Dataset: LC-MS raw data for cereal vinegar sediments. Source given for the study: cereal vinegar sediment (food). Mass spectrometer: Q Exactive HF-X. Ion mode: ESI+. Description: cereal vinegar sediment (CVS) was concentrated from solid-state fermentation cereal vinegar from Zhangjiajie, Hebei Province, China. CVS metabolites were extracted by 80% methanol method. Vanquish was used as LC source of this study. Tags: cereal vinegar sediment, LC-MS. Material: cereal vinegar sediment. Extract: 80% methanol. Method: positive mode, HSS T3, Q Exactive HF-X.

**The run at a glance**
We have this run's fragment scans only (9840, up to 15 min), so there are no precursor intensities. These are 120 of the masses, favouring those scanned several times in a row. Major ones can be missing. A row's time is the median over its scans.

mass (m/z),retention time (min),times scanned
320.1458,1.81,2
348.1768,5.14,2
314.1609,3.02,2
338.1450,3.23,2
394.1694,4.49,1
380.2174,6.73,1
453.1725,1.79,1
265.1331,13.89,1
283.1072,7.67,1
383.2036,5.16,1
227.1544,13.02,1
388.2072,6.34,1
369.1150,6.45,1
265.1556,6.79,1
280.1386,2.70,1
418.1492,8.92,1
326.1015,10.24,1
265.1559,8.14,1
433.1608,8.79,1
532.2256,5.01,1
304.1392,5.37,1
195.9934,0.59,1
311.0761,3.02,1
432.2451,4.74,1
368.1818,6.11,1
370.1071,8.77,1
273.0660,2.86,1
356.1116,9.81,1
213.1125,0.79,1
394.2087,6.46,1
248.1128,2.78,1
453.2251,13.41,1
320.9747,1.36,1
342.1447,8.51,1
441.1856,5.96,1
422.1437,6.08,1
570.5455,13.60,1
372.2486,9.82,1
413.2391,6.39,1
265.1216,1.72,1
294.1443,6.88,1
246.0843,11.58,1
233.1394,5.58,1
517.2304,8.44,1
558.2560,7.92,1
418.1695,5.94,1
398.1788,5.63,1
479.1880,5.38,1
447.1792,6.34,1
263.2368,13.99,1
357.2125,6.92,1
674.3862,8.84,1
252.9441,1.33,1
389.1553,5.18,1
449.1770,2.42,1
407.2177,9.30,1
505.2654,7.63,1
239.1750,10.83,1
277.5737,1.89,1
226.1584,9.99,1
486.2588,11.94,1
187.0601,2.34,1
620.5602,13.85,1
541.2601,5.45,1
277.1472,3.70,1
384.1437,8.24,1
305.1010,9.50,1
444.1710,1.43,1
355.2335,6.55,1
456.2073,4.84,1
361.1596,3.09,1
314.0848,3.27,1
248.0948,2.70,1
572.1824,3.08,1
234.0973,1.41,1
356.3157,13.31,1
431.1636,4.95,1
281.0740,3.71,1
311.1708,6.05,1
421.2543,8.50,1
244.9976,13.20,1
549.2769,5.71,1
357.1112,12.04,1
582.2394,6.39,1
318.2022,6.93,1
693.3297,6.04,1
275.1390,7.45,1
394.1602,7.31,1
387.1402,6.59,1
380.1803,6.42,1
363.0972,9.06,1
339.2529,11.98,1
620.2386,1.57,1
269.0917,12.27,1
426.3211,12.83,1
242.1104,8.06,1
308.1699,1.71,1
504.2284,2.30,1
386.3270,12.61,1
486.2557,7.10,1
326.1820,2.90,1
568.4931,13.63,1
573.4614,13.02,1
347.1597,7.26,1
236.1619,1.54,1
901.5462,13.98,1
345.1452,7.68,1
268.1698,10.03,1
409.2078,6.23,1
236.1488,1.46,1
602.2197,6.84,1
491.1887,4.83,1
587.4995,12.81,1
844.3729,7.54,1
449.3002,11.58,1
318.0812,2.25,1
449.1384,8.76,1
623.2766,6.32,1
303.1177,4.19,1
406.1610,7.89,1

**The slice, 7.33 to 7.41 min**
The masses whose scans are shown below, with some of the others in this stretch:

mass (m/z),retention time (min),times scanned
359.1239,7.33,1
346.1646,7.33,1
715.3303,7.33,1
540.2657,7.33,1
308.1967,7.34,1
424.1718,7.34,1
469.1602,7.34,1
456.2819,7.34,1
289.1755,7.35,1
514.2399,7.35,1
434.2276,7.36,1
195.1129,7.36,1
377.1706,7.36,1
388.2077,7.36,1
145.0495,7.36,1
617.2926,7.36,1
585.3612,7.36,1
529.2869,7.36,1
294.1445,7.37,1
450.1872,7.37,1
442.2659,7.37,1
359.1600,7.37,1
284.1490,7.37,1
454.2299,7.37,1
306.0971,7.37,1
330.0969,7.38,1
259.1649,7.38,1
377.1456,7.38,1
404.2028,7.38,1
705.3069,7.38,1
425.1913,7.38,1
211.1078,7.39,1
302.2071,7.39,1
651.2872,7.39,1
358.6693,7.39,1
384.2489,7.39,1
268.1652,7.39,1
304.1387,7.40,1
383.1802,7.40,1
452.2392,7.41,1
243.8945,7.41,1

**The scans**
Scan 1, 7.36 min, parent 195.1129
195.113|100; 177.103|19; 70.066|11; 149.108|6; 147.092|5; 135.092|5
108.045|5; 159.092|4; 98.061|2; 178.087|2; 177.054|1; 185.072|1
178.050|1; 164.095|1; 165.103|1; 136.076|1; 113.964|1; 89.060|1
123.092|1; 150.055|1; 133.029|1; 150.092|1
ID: Ion formula C10H15N2O2+; adduct and structure open.
Peak formulas, by exact mass: m/z 195.113 C10H15N2O2+ precursor; m/z 178.087 C10H12NO2+ loss of NH3; m/z 177.103 C10H13N2O+ loss of H2O; m/z 165.103 C9H13N2O+ loss of CH2O; m/z 159.092 C10H11N2+ loss of 2 H2O; m/z 149.108 C9H13N2+ loss of CH2O2; m/z 147.092 C9H11N2+ loss of CH4O2; m/z 135.092 C8H11N2+ loss of C2H4O2; m/z 108.045 C6H6NO+ loss of C4H9NO; m/z 98.061 C5H8NO+ loss of C5H7NO; m/z 70.066 C4H8N+

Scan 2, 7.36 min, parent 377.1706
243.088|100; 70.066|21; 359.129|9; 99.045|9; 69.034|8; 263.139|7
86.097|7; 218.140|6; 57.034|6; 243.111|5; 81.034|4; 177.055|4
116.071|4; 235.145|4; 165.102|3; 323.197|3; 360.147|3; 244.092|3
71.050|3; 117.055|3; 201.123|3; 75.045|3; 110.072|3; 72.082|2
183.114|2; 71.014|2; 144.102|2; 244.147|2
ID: Tentative composition C19H25N2O6+. Another ion of the same compound would help confirm this.
Peak formulas, by exact mass: m/z 263.139 C14H19N2O3+; m/z 243.088 C11H15O6+; m/z 218.140 C10H20NO4+; m/z 99.045 C5H7O2+; m/z 86.097 C5H12N+; m/z 81.034 C5H5O+; m/z 70.066 C4H8N+; m/z 69.034 C4H5O+; m/z 57.034 C3H5O+

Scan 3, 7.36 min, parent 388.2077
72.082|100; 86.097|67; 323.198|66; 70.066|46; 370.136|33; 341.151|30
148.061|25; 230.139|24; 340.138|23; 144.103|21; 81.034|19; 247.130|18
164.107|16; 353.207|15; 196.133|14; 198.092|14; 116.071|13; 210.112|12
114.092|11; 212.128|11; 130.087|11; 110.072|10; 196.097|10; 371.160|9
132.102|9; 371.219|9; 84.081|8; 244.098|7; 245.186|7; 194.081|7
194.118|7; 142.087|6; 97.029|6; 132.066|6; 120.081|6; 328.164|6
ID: Likely formula C17H29N3O7 ([M+H]+, ion C17H30N3O7+).
Peak formulas, by exact mass: m/z 247.130 C10H19N2O5+; m/z 244.098 C14H14NO3+; m/z 230.139 C11H20NO4+; m/z 212.128 C11H18NO3+; m/z 198.092 C13H12NO+; m/z 196.097 C10H14NO3+; m/z 194.118 C11H16NO2+; m/z 194.081 C10H12NO3+; m/z 164.107 C10H14NO+; m/z 148.061 C5H10NO4+; m/z 144.103 C7H14NO2+; m/z 142.087 C7H12NO2+; m/z 132.102 C6H14NO2+; m/z 132.066 C5H10NO3+; m/z 130.087 C6H12NO2+; m/z 120.081 C8H10N+; m/z 116.071 C5H10NO2+; m/z 114.092 C6H12NO+; m/z 110.072 C5H8N3+; m/z 97.029 C5H5O2+; m/z 86.097 C5H12N+; m/z 84.081 C5H10N+; m/z 81.034 C5H5O+; m/z 72.082 C4H10N+; m/z 70.066 C4H8N+

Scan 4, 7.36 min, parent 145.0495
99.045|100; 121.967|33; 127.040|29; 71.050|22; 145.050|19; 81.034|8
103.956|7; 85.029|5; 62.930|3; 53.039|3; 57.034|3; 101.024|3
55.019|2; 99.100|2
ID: Ion formula C6H9O4+; adduct and structure open.
Peak formulas, by exact mass: m/z 145.050 C6H9O4+ precursor; m/z 127.040 C6H7O3+ loss of H2O; m/z 99.045 C5H7O2+ loss of CH2O2; m/z 85.029 C4H5O2+ loss of C2H4O2; m/z 81.034 C5H5O+ loss of CH2O2 + H2O; m/z 71.050 C4H7O+ loss of C2H2O3

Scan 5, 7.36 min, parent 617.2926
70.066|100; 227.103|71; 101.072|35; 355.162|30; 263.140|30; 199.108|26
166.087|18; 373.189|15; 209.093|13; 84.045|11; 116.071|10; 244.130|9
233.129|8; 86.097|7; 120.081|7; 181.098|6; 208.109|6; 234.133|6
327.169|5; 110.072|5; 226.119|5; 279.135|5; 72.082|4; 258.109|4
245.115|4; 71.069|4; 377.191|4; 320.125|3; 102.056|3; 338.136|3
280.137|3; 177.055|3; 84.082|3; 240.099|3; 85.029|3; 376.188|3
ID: Ion formula C29H41N6O9+; adduct and structure open. Another ion of the same compound would help confirm this.
Peak formulas, by exact mass: m/z 373.189 C19H25N4O4+; m/z 355.162 C15H23N4O6+; m/z 279.135 C14H19N2O4+; m/z 263.140 C14H19N2O3+; m/z 258.109 C10H16N3O5+; m/z 244.130 C10H18N3O4+; m/z 233.129 C13H17N2O2+; m/z 227.103 C10H15N2O4+; m/z 226.119 C10H16N3O3+; m/z 209.093 C10H13N2O3+; m/z 208.109 C10H14N3O2+; m/z 199.108 C9H15N2O3+; m/z 181.098 C9H13N2O2+; m/z 166.087 C9H12NO2+; m/z 120.081 C8H10N+; m/z 116.071 C5H10NO2+; m/z 110.072 C5H8N3+; m/z 101.072 C4H9N2O+; m/z 86.097 C5H12N+; m/z 84.045 C4H6NO+; m/z 72.082 C4H10N+; m/z 70.066 C4H8N+

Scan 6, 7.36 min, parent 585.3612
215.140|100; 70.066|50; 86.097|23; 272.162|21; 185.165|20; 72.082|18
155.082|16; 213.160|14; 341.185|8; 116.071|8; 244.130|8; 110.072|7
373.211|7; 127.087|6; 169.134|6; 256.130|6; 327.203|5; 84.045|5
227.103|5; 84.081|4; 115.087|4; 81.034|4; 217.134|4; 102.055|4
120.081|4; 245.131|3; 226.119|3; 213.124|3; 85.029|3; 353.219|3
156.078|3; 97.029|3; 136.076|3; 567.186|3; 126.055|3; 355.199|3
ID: Likely formula C27H48N6O8 ([M+H]+, ion C27H49N6O8+). Likely class: Polypeptides.
Peak formulas, by exact mass: m/z 327.203 C14H31O8+; m/z 272.162 C12H22N3O4+; m/z 256.130 C11H18N3O4+; m/z 244.130 C10H18N3O4+; m/z 227.103 C10H15N2O4+; m/z 215.140 C10H19N2O3+; m/z 213.160 C11H21N2O2+; m/z 185.165 C10H21N2O+; m/z 169.134 C9H17N2O+; m/z 155.082 C7H11N2O2+; m/z 127.087 C6H11N2O+; m/z 116.071 C5H10NO2+; m/z 115.087 C5H11N2O+; m/z 110.072 C5H8N3+; m/z 86.097 C5H12N+; m/z 84.081 C5H10N+; m/z 84.045 C4H6NO+; m/z 72.082 C4H10N+; m/z 70.066 C4H8N+

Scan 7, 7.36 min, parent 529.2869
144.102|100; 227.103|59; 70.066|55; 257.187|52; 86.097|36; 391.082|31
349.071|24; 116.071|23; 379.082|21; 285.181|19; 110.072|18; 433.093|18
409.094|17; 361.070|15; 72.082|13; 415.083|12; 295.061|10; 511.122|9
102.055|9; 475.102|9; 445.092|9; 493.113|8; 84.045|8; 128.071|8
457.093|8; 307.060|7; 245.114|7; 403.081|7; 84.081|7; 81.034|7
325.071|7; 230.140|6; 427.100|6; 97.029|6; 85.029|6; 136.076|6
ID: Low-mass fragments fit 144.102 C7H14NO2+, 136.076 C8H10NO+, 128.071 C6H10NO2+, 116.071 C5H10NO2+, 110.072 C5H8N3+, 102.055 C4H8NO2+, 97.029 C5H5O2+, 86.097 C5H12N+, 85.029 C4H5O2+, 84.081 C5H10N+, 84.045 C4H6NO+, 81.034 C5H5O+, 72.082 C4H10N+, 70.066 C4H8N+. Commonly read as 110.072 (histidine immonium), 86.097 (leucine or isoleucine immonium), 70.066 (proline immonium), though other structures fit. Ranked ion formulas (unconfirmed): C24H41N4O9+, score 0.09. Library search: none.

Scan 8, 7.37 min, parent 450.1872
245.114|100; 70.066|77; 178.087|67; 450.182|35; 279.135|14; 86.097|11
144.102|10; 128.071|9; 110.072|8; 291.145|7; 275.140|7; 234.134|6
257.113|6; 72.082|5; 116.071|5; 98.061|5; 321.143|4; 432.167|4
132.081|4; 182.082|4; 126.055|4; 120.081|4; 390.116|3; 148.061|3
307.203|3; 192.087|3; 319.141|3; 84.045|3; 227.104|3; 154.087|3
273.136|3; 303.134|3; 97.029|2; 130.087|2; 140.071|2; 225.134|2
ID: Likely formula C21H27N3O8 ([M+H]+, ion C21H28N3O8+).
Peak formulas, by exact mass: m/z 291.145 C13H23O7+; m/z 279.135 C14H19N2O4+; m/z 275.140 C15H19N2O3+; m/z 245.114 C10H17N2O5+; m/z 234.134 C10H20NO5+; m/z 178.087 C10H12NO2+; m/z 144.102 C7H14NO2+; m/z 128.071 C6H10NO2+; m/z 116.071 C5H10NO2+; m/z 110.072 C5H8N3+; m/z 98.061 C5H8NO+; m/z 86.097 C5H12N+; m/z 72.082 C4H10N+; m/z 70.066 C4H8N+

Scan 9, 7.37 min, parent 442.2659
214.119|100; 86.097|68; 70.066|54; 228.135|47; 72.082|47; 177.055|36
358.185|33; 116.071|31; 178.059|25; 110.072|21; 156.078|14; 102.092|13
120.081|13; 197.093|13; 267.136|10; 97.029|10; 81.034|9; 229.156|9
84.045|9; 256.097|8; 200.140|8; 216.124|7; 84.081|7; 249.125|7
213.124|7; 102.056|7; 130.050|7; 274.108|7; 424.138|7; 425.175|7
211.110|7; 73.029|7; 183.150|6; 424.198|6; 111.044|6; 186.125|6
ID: Likely formula C20H35N5O6 ([M+H]+, ion C20H36N5O6+).
Peak formulas, by exact mass: m/z 358.185 C15H26N4O6+•; m/z 267.136 C13H19N2O4+; m/z 249.125 C13H17N2O3+; m/z 229.156 C11H21N2O3+; m/z 228.135 C10H18N3O3+; m/z 214.119 C9H16N3O3+; m/z 213.124 C10H17N2O3+; m/z 200.140 C9H18N3O2+; m/z 197.093 C9H13N2O3+; m/z 186.125 C8H16N3O2+; m/z 183.150 C10H19N2O+; m/z 177.055 C10H9O3+; m/z 156.078 C6H10N3O2+; m/z 130.050 C5H8NO3+; m/z 120.081 C8H10N+; m/z 116.071 C5H10NO2+; m/z 111.044 C6H7O2+; m/z 110.072 C5H8N3+; m/z 102.092 C5H12NO+; m/z 102.056 C4H8NO2+; m/z 97.029 C5H5O2+; m/z 86.097 C5H12N+; m/z 84.081 C5H10N+; m/z 84.045 C4H6NO+; m/z 81.034 C5H5O+; m/z 73.029 C3H5O2+; m/z 72.082 C4H10N+; m/z 70.066 C4H8N+

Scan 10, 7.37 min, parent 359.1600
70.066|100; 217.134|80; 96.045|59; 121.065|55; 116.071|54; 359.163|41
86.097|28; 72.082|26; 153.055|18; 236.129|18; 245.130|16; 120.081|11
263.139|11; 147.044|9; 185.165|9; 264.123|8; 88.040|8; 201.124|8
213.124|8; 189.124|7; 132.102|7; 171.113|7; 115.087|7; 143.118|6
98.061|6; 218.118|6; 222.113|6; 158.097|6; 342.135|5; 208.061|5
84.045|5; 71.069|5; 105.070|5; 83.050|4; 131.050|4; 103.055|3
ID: The ion is best explained as C19H23N2O5+.
Peak formulas, by exact mass: m/z 359.163 C19H23N2O5+ precursor; m/z 342.135 C19H20NO5+ loss of NH3; m/z 263.139 C14H19N2O3+ loss of C5H4O2; m/z 245.130 C14H17N2O2+; m/z 236.129 C13H18NO3+; m/z 222.113 C12H16NO3+; m/z 218.118 C13H16NO2+; m/z 217.134 C13H17N2O+; m/z 213.124 C10H17N2O3+; m/z 208.061 C10H10NO4+; m/z 201.124 C9H17N2O3+; m/z 189.124 C8H17N2O3+; m/z 171.113 C8H15N2O2+; m/z 158.097 C11H12N+; m/z 153.055 C8H9O3+; m/z 147.044 C9H7O2+; m/z 143.118 C7H15N2O+; m/z 132.102 C6H14NO2+; m/z 121.065 C8H9O+; m/z 120.081 C8H10N+; m/z 116.071 C5H10NO2+; m/z 115.087 C5H11N2O+; m/z 105.070 C8H9+; m/z 98.061 C5H8NO+; m/z 96.045 C5H6NO+; m/z 88.040 C3H6NO2+; m/z 86.097 C5H12N+; m/z 84.045 C4H6NO+; m/z 83.050 C5H7O+; m/z 72.082 C4H10N+; m/z 70.066 C4H8N+

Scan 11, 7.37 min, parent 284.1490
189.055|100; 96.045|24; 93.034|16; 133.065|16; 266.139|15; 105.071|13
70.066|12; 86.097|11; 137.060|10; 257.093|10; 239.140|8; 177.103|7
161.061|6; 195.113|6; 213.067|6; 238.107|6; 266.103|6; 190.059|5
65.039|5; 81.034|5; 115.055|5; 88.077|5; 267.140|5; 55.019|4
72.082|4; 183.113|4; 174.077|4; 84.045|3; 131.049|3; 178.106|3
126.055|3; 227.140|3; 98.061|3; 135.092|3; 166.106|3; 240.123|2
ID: Tentative composition C14H22NO5+.
Peak formulas, by exact mass: m/z 266.139 C14H20NO4+ loss of H2O; m/z 189.055 C11H9O3+; m/z 137.060 C8H9O2+; m/z 133.065 C9H9O+; m/z 115.055 C9H7+; m/z 105.071 C8H9+; m/z 96.045 C5H6NO+; m/z 93.034 C6H5O+; m/z 88.077 C4H10NO+; m/z 86.097 C5H12N+; m/z 81.034 C5H5O+; m/z 72.082 C4H10N+; m/z 70.066 C4H8N+; m/z 65.039 C5H5+; m/z 55.019 C3H3O+

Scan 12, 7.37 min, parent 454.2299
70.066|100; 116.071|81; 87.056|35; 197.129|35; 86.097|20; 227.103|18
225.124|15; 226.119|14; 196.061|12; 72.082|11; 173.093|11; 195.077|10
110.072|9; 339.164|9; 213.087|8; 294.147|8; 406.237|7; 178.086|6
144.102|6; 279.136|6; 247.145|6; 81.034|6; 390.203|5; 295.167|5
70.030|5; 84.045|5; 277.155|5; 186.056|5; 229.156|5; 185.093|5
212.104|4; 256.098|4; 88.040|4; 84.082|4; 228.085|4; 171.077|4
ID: Low-mass fragments fit 173.093 C7H13N2O3+, 144.102 C7H14NO2+, 116.071 C5H10NO2+, 110.072 C5H8N3+, 87.056 C3H7N2O+, 86.097 C5H12N+, 84.045 C4H6NO+, 81.034 C5H5O+, 72.082 C4H10N+, 70.066 C4H8N+. Commonly read as 86.097 (leucine or isoleucine immonium), 70.066 (proline immonium), though other structures fit. Ranked ion formulas (unconfirmed): C20H32N5O7+, score 0.11. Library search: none.

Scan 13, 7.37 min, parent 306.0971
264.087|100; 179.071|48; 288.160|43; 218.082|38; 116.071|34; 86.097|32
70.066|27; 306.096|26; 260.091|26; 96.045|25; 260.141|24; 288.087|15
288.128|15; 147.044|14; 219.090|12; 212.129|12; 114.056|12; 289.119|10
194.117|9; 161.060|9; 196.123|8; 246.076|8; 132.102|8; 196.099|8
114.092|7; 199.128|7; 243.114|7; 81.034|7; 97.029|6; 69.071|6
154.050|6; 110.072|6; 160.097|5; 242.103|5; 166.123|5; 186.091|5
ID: Ion formula C15H16NO6+; adduct and structure open.
Peak formulas, by exact mass: m/z 306.096 C15H16NO6+ precursor; m/z 264.087 C13H14NO5+ loss of C2H2O; m/z 246.076 C13H12NO4+ loss of C2H4O2; m/z 219.090 C12H13NO3+•; m/z 218.082 C12H12NO3+ loss of C3H4O3; m/z 179.071 C10H11O3+; m/z 161.060 C10H9O2+; m/z 154.050 C7H8NO3+; m/z 147.044 C9H7O2+; m/z 116.071 C5H10NO2+; m/z 114.056 C5H8NO2+; m/z 97.029 C5H5O2+; m/z 96.045 C5H6NO+; m/z 81.034 C5H5O+; m/z 70.066 C4H8N+; m/z 69.071 C5H9+

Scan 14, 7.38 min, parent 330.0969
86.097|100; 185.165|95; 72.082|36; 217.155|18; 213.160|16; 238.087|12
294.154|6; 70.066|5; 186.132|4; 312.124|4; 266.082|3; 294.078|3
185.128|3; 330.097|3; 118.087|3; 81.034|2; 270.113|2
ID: Low-mass fragments fit 86.097 C5H12N+, 72.082 C4H10N+. Commonly read as 86.097 (leucine or isoleucine immonium), though other structures fit. No confident formula. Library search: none.

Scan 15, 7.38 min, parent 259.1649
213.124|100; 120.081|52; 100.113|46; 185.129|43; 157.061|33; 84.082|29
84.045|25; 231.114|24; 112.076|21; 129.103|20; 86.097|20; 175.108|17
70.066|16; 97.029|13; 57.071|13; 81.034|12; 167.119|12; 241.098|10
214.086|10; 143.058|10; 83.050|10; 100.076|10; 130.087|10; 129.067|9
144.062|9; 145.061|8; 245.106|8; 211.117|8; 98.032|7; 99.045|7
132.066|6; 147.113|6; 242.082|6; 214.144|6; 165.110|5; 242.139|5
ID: Ion formula C12H23N2O4+; adduct and structure open.
Peak formulas, by exact mass: m/z 214.144 C11H20NO3+ loss of CH3NO; m/z 213.124 C10H17N2O3+ loss of C2H6O; m/z 185.129 C9H17N2O2+ loss of C3H6O2; m/z 175.108 C7H15N2O3+ loss of C5H8O; m/z 167.119 C9H15N2O+ loss of C3H8O3; m/z 157.061 C6H9N2O3+; m/z 147.113 C6H15N2O2+; m/z 145.061 C5H9N2O3+; m/z 132.066 C5H10NO3+; m/z 130.087 C6H12NO2+; m/z 129.103 C6H13N2O+; m/z 129.067 C5H9N2O2+; m/z 120.081 C8H10N+; m/z 112.076 C6H10NO+; m/z 100.113 C6H14N+; m/z 100.076 C5H10NO+; m/z 99.045 C5H7O2+; m/z 97.029 C5H5O2+; m/z 86.097 C5H12N+; m/z 84.082 C5H10N+; m/z 84.045 C4H6NO+; m/z 83.050 C5H7O+; m/z 81.034 C5H5O+; m/z 70.066 C4H8N+; m/z 57.071 C4H9+

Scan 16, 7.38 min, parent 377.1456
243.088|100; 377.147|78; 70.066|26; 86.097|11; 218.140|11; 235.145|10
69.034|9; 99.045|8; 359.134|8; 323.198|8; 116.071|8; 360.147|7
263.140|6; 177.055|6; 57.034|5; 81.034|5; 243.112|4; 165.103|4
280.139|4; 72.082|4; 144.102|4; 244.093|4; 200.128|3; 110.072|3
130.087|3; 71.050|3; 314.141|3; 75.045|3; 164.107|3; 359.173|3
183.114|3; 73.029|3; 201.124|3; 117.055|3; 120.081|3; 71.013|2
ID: Likely Riboflavin, Cc1cc2nc3c(=O)[nH]c(=O)nc-3n(CC(O)C(O)C(O)CO)c2cc1C (C17H20N4O6, [M+H]+).
Peak formulas, by exact mass: m/z 377.147 C17H21N4O6+ precursor; m/z 263.140 C14H19N2O3+; m/z 243.088 C12H11N4O2+ from *n1c2nc(=O)[nH]c(=O)c-2nc2cc(C)c(C)cc21; m/z 235.145 C13H19N2O2+; m/z 177.055 C10H9O3+; m/z 165.103 C9H13N2O+; m/z 116.071 C5H10NO2+; m/z 99.045 C5H7O2+; m/z 86.097 C5H12N+; m/z 81.034 C5H5O+; m/z 70.066 C4H8N+; m/z 69.034 C4H5O+; m/z 57.034 C3H5O+
Chance of each structure for C17H20N4O6 [M+H]+: Riboflavin, Cc1cc2nc3c(=O)[nH]c(=O)nc-3n(CC(O)C(O)C(O)CO)c2cc1C: 0.77; Cc1cccc2c1nc1c(=O)n(C)c(=O)nc-1n2CC(O)C(O)C(O)CO: 0.07; Cc1cc2nc3[nH]c(=O)n(CC(O)C(O)C(O)CO)c(=O)c3nc2cc1C: 0.04; other: 0.12

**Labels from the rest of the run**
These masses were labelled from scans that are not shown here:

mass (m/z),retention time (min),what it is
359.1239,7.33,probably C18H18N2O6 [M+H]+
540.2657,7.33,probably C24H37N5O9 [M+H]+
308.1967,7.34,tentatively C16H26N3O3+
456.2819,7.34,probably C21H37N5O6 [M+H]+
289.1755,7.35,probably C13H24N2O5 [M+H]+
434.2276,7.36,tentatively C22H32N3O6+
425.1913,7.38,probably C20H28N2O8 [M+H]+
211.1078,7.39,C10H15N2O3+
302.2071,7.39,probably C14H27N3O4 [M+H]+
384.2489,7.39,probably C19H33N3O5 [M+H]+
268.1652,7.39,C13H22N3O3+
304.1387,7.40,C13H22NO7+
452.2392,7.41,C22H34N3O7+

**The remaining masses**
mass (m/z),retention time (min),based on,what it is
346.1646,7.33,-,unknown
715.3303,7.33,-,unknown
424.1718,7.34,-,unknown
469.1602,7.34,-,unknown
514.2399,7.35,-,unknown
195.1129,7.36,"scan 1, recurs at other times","C10H15N2O2+ (perhaps background, or a peak's tail)"
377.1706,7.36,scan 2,tentatively C19H25N2O6+
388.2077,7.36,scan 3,probably C17H29N3O7 [M+H]+
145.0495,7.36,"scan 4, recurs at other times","C6H9O4+ (perhaps background, or a peak's tail)"
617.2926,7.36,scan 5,probably C29H41N6O9+
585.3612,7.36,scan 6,probably C27H48N6O8 [M+H]+
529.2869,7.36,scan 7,unknown
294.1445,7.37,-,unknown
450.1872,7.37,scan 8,probably C21H27N3O8 [M+H]+
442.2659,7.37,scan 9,probably C20H35N5O6 [M+H]+
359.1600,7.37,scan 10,C19H23N2O5+
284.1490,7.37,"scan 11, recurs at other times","tentatively C14H22NO5+ (perhaps background, or a peak's tail)"
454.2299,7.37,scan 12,unknown
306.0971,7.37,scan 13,C15H16NO6+
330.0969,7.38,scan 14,unknown
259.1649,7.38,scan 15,C12H23N2O4+
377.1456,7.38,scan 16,"likely Riboflavin, C17H20N4O6 [M+H]+"
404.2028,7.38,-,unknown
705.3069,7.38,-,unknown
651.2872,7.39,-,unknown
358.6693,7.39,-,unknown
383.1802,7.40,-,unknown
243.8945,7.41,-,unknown